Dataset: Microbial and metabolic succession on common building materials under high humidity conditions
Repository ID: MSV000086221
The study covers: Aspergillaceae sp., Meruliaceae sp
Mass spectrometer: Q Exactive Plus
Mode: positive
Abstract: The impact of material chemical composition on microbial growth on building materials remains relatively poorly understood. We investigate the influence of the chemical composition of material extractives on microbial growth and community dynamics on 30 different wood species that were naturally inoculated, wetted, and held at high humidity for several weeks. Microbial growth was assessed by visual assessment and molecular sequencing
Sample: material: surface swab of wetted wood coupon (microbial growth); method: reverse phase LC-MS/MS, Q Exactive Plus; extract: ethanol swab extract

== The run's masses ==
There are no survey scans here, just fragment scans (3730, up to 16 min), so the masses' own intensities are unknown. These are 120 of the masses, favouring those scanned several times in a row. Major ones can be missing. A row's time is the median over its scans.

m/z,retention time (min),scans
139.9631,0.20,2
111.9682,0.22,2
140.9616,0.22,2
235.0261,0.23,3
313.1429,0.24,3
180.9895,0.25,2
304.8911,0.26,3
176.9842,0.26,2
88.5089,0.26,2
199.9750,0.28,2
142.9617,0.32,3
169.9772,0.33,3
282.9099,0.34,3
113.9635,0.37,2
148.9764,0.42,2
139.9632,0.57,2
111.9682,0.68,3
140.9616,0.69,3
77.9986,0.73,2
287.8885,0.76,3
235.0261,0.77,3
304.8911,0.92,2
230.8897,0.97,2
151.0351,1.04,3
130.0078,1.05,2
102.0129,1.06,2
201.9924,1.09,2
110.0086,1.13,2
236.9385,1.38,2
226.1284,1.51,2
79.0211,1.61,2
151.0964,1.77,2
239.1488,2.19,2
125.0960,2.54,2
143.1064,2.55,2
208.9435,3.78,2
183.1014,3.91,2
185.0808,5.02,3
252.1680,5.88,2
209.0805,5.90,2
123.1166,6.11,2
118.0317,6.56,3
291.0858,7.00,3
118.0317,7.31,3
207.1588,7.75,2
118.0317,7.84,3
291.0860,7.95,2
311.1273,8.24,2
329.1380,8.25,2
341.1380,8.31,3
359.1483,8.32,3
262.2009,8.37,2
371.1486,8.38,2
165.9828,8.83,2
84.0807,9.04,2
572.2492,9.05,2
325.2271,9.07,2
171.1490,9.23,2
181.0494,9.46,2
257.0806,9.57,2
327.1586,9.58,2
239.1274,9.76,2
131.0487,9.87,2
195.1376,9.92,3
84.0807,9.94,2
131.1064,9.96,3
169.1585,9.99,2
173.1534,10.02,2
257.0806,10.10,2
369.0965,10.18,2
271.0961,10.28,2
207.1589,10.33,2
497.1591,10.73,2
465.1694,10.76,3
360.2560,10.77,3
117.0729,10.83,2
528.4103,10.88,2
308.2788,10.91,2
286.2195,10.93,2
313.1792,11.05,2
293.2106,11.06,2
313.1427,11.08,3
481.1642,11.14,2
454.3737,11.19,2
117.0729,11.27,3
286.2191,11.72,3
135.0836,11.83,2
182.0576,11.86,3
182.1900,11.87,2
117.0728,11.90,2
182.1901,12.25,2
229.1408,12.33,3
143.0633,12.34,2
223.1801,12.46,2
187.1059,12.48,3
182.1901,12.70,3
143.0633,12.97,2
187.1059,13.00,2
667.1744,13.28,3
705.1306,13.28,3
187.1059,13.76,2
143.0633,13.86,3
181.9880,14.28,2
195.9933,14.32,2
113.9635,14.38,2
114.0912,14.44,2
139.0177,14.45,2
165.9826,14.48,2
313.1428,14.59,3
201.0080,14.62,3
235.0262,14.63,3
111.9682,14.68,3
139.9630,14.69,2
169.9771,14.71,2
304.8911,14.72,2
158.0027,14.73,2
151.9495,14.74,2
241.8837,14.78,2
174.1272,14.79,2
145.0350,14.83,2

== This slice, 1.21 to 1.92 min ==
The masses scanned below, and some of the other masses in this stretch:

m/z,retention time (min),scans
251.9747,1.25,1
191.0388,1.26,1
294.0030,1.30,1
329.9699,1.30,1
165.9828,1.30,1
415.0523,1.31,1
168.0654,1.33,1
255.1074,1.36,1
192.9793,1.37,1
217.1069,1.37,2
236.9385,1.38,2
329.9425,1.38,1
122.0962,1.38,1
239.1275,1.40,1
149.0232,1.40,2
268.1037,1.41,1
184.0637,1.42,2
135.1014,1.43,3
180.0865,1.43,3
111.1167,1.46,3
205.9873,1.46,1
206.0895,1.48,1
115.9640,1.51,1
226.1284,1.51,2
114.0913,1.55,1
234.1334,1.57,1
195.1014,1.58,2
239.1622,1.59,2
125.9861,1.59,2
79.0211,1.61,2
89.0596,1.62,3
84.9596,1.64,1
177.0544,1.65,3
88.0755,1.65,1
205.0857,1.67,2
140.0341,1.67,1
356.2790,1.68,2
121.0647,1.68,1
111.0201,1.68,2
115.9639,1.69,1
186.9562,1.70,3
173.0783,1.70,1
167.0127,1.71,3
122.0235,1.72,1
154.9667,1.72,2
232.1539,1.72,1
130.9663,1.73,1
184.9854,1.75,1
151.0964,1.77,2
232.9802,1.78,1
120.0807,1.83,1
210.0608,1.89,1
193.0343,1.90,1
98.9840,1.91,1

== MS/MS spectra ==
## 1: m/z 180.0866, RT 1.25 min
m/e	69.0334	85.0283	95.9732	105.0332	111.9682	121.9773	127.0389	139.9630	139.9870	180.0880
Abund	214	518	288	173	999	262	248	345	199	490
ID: Ion C6H14NO5+, likely [M+NH4]+ of C6H10O5; structure open. Some main peaks are unassigned, so the spectrum may be mixed.

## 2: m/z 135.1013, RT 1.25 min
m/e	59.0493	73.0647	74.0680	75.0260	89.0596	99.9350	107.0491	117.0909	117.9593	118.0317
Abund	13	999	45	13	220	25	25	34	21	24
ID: [M+H]+ of C6H14O3, probably 2-(2-Ethoxyethoxy)ethanol, CCOCCOCCO. Likely class: Organooxygen compounds.
Ranked candidates for C6H14O3 [M+H]+: 2-(2-Ethoxyethoxy)ethanol, CCOCCOCCO 0.80 | none of these 0.20
Peak assignments: 89.0596 C4H9O2+ loss of C2H6O | 73.0647 C4H9O+ loss of C2H6O2

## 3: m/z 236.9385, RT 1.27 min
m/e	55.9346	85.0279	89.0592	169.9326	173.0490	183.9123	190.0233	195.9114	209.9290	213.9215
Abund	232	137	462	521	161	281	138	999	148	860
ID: Likely inorganic or metal-containing ion.

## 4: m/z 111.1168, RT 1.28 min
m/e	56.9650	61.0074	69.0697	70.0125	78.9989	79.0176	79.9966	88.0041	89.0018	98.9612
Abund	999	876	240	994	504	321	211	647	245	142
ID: Best ion formula, uncertain: C8H15+. Possibly formed in the source. Some main peaks are unassigned, so the spectrum may be mixed.

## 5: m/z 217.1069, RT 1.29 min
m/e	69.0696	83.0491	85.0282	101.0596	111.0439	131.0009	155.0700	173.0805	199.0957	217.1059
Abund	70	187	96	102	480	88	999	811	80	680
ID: [M+H]+ of C10H16O5; best candidate, uncertain: Lactone G (AA-DEG), O=C1CCCCC(=O)OCCOCCO1.
Ranked candidates for C10H16O5 [M+H]+: Lactone G (AA-DEG), O=C1CCCCC(=O)OCCOCCO1 0.61 | none of these 0.39
Peak assignments: 217.1059 C10H17O5+ precursor | 199.0957 C10H15O4+ loss of H2O | 173.0805 C8H13O4+ loss of C2H4O | 155.0700 C8H11O3+ loss of C2H6O2 | 111.0439 C6H7O2+ | 101.0596 C5H9O2+ | 85.0282 C4H5O2+ | 83.0491 C5H7O+ | 69.0696 C5H9+

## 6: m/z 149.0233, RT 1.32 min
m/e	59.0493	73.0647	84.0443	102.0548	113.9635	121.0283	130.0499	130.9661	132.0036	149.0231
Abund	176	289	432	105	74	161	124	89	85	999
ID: Best ion formula, uncertain: C8H5O3+. A better scan would help confirm this.

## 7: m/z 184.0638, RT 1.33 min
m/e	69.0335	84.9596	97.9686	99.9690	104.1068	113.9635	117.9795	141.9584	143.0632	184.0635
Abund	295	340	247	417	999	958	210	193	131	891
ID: [M+H]+ of C5H13NO4S; best candidate, uncertain: choline sulfate, C[N+](C)(C)CCOS(=O)(=O)[O-]. Some main peaks are unassigned, so the spectrum may be mixed.

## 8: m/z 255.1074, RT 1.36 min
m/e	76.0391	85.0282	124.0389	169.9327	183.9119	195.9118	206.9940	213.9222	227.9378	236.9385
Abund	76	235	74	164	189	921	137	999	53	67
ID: Best ion formula, uncertain: C9H19O8+. Some main peaks are unassigned, so the spectrum may be mixed.

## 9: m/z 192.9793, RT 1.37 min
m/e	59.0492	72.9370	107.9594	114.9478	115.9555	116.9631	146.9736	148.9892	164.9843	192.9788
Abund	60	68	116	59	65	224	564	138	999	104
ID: Likely inorganic or metal-containing ion.

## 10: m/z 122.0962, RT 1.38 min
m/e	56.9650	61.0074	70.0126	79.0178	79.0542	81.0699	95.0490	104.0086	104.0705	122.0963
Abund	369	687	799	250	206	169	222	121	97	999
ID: Best ion formula, uncertain: C8H12N+. The call may need more than this one scan.

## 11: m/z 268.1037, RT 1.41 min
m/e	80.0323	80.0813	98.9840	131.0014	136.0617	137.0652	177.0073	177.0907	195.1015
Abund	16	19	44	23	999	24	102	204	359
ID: Tentatively Adenosine, Nc1ncnc2c1ncn2C1OC(CO)C(O)C1O or a related isomer (C10H13N5O4, [M+H]+). A better scan would help confirm this.
Ranked candidates for C10H13N5O4 [M+H]+: Adenosine, Nc1ncnc2c1ncn2C1OC(CO)C(O)C1O 0.24 | none of these 0.76
Peak assignments: 136.0617 C5H6N5+

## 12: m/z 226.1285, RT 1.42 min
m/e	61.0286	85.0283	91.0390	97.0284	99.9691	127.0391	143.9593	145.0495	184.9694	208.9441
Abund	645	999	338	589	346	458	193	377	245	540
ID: Tentatively Eleutheroside C, CCOC1OC(CO)C(O)C(O)C1O or a related isomer (C8H16O6, [M+NH4]+).
Peak assignments: 145.0495 C6H9O4+ | 127.0391 C6H7O3+ | 97.0284 C5H5O2+ | 91.0390 C3H7O3+ | 85.0283 C4H5O2+ | 61.0286 C2H5O2+

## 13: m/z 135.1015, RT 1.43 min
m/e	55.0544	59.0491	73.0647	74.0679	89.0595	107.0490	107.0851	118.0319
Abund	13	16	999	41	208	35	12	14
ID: [M+H]+ of C6H14O3, probably 2-(2-Ethoxyethoxy)ethanol, CCOCCOCCO.
Ranked candidates for C6H14O3 [M+H]+: 2-(2-Ethoxyethoxy)ethanol, CCOCCOCCO 0.80 | none of these 0.20
Peak assignments: 89.0595 C4H9O2+ loss of C2H6O | 73.0647 C4H9O+ loss of C2H6O2

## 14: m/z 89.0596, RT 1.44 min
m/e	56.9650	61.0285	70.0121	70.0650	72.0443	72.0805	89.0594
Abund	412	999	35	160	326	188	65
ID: Precursor loses C2H4 to 61.0285. Low-mass fragments fit 61.0285 C2H5O2+. No confident formula. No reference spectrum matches.

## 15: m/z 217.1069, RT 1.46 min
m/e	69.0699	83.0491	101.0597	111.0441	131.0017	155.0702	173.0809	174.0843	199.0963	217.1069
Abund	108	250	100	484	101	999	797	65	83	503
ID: [M+H]+ of C10H16O5; best candidate, uncertain: Lactone G (AA-DEG), O=C1CCCCC(=O)OCCOCCO1.
Ranked candidates for C10H16O5 [M+H]+: Lactone G (AA-DEG), O=C1CCCCC(=O)OCCOCCO1 0.62 | none of these 0.38
Peak assignments: 217.1069 C10H17O5+ precursor | 199.0963 C10H15O4+ loss of H2O | 173.0809 C8H13O4+ loss of C2H4O | 155.0702 C8H11O3+ loss of C2H6O2 | 111.0441 C6H7O2+ | 101.0597 C5H9O2+ | 83.0491 C5H7O+ | 69.0699 C5H9+

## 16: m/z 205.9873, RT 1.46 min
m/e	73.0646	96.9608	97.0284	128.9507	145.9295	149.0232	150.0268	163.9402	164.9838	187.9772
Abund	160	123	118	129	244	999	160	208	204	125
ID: Likely inorganic or metal-containing ion.

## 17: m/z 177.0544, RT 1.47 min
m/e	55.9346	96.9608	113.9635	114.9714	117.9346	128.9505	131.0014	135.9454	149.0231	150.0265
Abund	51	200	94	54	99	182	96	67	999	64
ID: [M+H-H2O]+ of C10H10O4; best candidate, uncertain: Monoethyl phthalate, CCOC(=O)c1ccccc1C(=O)O.
Ranked candidates for C10H10O4 [M+H-H2O]+: Monoethyl phthalate, CCOC(=O)c1ccccc1C(=O)O 0.52 | none of these 0.48
Peak assignments: 149.0231 C8H5O3+ loss of C2H4

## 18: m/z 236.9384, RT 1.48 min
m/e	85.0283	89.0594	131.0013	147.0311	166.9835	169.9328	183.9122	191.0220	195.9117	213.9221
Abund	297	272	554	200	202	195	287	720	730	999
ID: No confident formula. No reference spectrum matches.

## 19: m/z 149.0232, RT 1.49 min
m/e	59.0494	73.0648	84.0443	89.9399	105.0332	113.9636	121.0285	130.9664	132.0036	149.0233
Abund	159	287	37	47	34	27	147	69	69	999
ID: Best ion formula, uncertain: C8H5O3+. A better scan would help confirm this.

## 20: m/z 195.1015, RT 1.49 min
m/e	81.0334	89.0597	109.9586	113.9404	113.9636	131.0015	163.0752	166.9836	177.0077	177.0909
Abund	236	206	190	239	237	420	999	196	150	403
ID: Ion C11H15O3+, likely [M+H]+ of C11H14O3; structure open.

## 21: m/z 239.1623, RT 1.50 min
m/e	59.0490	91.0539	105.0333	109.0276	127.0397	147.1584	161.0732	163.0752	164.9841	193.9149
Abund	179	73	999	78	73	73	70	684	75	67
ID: Low-mass fragments fit 91.0539 C7H7+, 59.0490 C3H7O+. No confident formula. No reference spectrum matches.

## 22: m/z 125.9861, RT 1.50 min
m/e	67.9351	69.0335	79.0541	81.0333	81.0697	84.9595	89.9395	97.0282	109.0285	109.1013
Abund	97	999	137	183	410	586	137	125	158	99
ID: No confident formula. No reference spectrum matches.

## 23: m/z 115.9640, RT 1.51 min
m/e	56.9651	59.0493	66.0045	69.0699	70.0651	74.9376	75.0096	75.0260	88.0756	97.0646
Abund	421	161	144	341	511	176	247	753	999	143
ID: No confident formula. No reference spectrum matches.

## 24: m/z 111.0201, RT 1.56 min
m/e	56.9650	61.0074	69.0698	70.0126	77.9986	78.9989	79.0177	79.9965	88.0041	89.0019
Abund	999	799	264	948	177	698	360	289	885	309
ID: No confident formula. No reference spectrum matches.

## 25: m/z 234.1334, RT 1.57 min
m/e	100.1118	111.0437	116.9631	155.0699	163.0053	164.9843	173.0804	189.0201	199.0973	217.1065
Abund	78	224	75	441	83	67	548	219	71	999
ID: [M+NH4]+ of C10H16O5, probably Lactone G (AA-DEG), O=C1CCCCC(=O)OCCOCCO1.
Ranked candidates for C10H16O5 [M+NH4]+: Lactone G (AA-DEG), O=C1CCCCC(=O)OCCOCCO1 0.82 | none of these 0.18
Peak assignments: 217.1065 C10H17O5+ loss of NH3 | 173.0804 C8H13O4+ loss of C2H7NO | 155.0699 C8H11O3+ | 111.0437 C6H7O2+

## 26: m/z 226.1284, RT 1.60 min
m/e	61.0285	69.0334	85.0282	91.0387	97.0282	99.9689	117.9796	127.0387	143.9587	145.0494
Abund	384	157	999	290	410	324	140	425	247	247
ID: Tentatively Eleutheroside C, CCOC1OC(CO)C(O)C(O)C1O or a related isomer (C8H16O6, [M+NH4]+). Likely class: Organooxygen compounds.
Peak assignments: 145.0494 C6H9O4+ | 127.0387 C6H7O3+ | 97.0282 C5H5O2+ | 91.0387 C3H7O3+ | 85.0282 C4H5O2+ | 69.0334 C4H5O+ | 61.0285 C2H5O2+

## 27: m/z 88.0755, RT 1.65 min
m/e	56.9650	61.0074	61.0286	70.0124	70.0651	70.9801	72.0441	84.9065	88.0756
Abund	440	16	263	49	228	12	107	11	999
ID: Ion C4H10NO+, likely [M+H]+ of C4H9NO; structure open.

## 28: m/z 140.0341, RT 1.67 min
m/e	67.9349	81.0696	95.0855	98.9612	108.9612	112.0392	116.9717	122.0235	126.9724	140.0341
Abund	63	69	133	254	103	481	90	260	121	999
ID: Ion C6H6NO3+, likely [M+H]+ of C6H5NO3; structure open.

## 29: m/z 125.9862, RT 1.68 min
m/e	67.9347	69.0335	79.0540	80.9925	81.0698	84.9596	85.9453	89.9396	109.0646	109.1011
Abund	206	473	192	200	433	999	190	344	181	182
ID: No confident formula. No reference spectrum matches.

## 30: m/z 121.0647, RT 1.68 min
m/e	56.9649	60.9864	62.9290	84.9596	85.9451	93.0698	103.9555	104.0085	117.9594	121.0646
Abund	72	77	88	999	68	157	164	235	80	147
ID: Composition C8H9O+; not identified further. A better scan would help confirm this. Some main peaks are unassigned, so the spectrum may be mixed.

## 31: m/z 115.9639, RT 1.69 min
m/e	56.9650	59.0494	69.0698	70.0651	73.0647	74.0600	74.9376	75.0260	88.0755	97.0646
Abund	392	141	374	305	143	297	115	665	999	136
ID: No confident formula. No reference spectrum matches.

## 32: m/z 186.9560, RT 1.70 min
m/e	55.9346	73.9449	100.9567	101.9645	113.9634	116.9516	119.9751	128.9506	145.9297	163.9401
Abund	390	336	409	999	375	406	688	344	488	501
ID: Likely inorganic or metal-containing ion.

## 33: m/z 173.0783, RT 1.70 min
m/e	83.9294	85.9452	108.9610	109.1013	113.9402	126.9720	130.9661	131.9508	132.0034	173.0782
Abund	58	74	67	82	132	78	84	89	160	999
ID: Best ion formula, uncertain: C6H14NaO4+. The call may need more than this one scan.

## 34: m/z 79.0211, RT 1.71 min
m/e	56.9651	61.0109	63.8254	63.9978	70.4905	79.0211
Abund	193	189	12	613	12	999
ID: [M+H]+ of C2H6OS, probably Dimethyl sulfoxide, C[S+](C)[O-].
Ranked candidates for C2H6OS [M+H]+: Dimethyl sulfoxide, C[S+](C)[O-] 0.88 | none of these 0.12
Peak assignments: 79.0211 C2H7OS+ precursor | 61.0109 C2H5S+ loss of H2O

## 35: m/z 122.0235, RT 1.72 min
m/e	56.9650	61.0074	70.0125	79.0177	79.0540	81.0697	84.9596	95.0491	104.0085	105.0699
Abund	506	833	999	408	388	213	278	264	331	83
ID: Comes out with scan 28, and the two masses fit one molecule, C6H5NO3, as [M+H]+ there and [M+H-H2O]+ here. The ion is then C6H4NO2+.

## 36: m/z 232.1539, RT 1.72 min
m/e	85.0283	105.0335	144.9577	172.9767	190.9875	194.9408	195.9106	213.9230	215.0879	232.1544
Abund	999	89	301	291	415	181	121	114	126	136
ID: Composition C11H22NO4+; not identified further. Some main peaks are unassigned, so the spectrum may be mixed.

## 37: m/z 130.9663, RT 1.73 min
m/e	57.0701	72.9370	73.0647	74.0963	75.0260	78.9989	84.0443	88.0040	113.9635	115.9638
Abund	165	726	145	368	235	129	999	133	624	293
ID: Reads as iron adduct ion (FeC2H5NO2+). A better scan would help confirm this.

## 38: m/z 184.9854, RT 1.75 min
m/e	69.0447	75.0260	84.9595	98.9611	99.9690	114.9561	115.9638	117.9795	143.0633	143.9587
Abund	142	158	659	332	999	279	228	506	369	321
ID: Likely inorganic or metal-containing ion.

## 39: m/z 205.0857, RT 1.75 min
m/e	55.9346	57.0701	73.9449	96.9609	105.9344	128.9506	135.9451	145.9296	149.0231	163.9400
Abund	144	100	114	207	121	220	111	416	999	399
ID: [M+H-H2O]+ of C12H14O4; best candidate, uncertain: Monobutyl phthalate, CCCCOC(=O)c1ccccc1C(=O)O. Some main peaks are unassigned, so the spectrum may be mixed.

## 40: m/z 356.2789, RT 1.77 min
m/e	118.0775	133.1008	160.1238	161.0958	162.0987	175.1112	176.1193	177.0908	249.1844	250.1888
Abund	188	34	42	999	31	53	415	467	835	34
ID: [M+NH4]+ of C20H34O4; best candidate, uncertain: 1,4-bis(2-tert-butylperoxypropan-2-yl)benzene, CC(C)(C)OOC(C)(C)c1ccc(C(C)(C)OOC(C)(C)C)cc1.
Ranked candidates for C20H34O4 [M+NH4]+: 1,4-bis(2-tert-butylperoxypropan-2-yl)benzene, CC(C)(C)OOC(C)(C)c1ccc(C(C)(C)OOC(C)(C)C)cc1 0.57 | none of these 0.43
Peak assignments: 177.0908 C11H13O2+ | 176.1193 C12H16O+• | 175.1112 C12H15O+ | 161.0958 C11H13O+ | 118.0775 C9H10+•

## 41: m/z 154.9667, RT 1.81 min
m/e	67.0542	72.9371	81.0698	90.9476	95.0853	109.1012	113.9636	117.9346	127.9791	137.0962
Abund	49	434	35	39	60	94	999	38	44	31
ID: Likely inorganic or metal-containing ion.

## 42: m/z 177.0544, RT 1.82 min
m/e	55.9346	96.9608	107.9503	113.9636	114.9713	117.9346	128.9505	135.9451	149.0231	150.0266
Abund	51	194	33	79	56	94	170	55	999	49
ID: [M+H-H2O]+ of C10H10O4; best candidate, uncertain: Monoethyl phthalate, CCOC(=O)c1ccccc1C(=O)O.
Ranked candidates for C10H10O4 [M+H-H2O]+: Monoethyl phthalate, CCOC(=O)c1ccccc1C(=O)O 0.52 | none of these 0.48
Peak assignments: 149.0231 C8H5O3+ loss of C2H4

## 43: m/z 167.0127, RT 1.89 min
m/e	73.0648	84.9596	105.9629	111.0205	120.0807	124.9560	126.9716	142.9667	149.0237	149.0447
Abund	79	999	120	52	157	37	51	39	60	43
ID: No confident formula. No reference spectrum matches.

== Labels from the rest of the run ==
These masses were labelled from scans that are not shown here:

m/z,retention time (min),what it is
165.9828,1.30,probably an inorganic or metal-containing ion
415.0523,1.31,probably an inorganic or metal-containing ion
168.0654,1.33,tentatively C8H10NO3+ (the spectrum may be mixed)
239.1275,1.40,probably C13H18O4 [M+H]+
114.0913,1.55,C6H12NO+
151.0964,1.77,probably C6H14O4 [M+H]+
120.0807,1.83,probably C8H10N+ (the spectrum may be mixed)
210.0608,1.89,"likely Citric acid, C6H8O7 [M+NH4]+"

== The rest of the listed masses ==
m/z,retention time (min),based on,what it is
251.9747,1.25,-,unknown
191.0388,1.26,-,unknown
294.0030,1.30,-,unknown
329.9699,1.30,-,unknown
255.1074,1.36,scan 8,tentatively C9H19O8+ (the spectrum may be mixed)
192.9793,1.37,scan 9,probably an inorganic or metal-containing ion
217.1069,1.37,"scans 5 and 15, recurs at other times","tentatively Lactone G (AA-DEG), C10H16O5 [M+H]+, usually a lab contaminant (perhaps background, or a peak's tail)"
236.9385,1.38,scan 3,probably an inorganic or metal-containing ion
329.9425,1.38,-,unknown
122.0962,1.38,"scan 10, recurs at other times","tentatively C8H12N+ (perhaps background, or a peak's tail)"
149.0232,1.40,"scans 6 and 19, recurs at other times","tentatively C8H5O3+ (perhaps background, or a peak's tail)"
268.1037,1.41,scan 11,"tentatively Adenosine or an isomer, C10H13N5O4 [M+H]+"
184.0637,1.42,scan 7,"tentatively choline sulfate, C5H13NO4S [M+H]+ (the spectrum may be mixed)"
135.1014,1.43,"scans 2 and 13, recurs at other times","likely 2-(2-Ethoxyethoxy)ethanol, C6H14O3 [M+H]+, usually a lab contaminant (perhaps background, or a peak's tail)"
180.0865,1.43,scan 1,probably C6H10O5 [M+NH4]+ (the spectrum may be mixed)
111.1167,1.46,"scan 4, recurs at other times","tentatively C8H15+ (the spectrum may be mixed) (perhaps background, or a peak's tail)"
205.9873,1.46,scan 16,probably an inorganic or metal-containing ion
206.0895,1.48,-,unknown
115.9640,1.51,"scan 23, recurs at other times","unknown (perhaps background, or a peak's tail)"
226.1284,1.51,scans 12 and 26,"tentatively Eleutheroside C or an isomer, C8H16O6 [M+NH4]+"
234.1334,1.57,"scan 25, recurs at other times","likely Lactone G (AA-DEG), C10H16O5 [M+NH4]+, usually a lab contaminant (perhaps background, or a peak's tail)"
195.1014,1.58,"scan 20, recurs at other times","probably C11H14O3 [M+H]+ (perhaps background, or a peak's tail)"
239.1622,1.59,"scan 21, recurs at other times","unknown (perhaps background, or a peak's tail)"
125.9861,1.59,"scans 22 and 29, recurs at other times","unknown (perhaps background, or a peak's tail)"
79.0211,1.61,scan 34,"likely Dimethyl sulfoxide, C2H6OS [M+H]+, usually a lab contaminant"
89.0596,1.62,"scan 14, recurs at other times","unknown (perhaps background, or a peak's tail)"
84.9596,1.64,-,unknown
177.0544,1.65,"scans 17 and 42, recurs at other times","tentatively Monoethyl phthalate, C10H10O4 [M+H-H2O]+, usually a lab contaminant (perhaps background, or a peak's tail)"
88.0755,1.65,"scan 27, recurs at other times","probably C4H9NO [M+H]+ (perhaps background, or a peak's tail)"
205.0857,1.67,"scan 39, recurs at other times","tentatively Monobutyl phthalate, C12H14O4 [M+H-H2O]+ (the spectrum may be mixed), usually a lab contaminant (perhaps background, or a peak's tail)"
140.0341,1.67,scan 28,probably C6H5NO3 [M+H]+
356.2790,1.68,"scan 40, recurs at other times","tentatively 1,4-bis(2-tert-butylperoxypropan-2-yl)benzene, C20H34O4 [M+NH4]+, usually a lab contaminant (perhaps background, or a peak's tail)"
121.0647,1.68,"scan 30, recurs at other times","probably C8H9O+ (the spectrum may be mixed) (perhaps background, or a peak's tail)"
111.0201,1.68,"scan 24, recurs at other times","unknown (perhaps background, or a peak's tail)"
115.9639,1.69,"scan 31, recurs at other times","unknown (perhaps background, or a peak's tail)"
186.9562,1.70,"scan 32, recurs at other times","probably an inorganic or metal-containing ion (perhaps background, or a peak's tail)"
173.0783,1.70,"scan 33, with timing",probably [M+Na]+ of the molecule that gives 151.0964 (C6H14O4)
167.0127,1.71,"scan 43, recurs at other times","unknown (perhaps background, or a peak's tail)"
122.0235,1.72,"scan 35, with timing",probably [M+H-H2O]+ of the molecule that gives 140.0341 (C6H5NO3)
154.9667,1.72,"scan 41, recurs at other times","probably an inorganic or metal-containing ion (perhaps background, or a peak's tail)"
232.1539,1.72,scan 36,probably C11H22NO4+ (the spectrum may be mixed)
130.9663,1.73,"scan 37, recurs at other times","probably an iron adduct ion (perhaps background, or a peak's tail)"
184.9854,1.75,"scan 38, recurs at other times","probably an inorganic or metal-containing ion (perhaps background, or a peak's tail)"
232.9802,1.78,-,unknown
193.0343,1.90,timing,probably [M+H]+ of the molecule that gives 210.0608 (likely Citric acid)
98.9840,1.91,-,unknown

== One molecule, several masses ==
- At 1.67 min, 2 masses probably come from one molecule, C6H5NO3: 140.0341 [M+H]+ and 122.0235 [M+H-H2O]+.
- At 1.77 min, 2 masses probably come from one molecule, C6H14O4: 151.0964 [M+H]+ and 173.0783 [M+Na]+.
- At 1.89 min, 2 masses probably come from one molecule, likely Citric acid (C6H8O7): 210.0608 [M+NH4]+ and 193.0343 [M+H]+.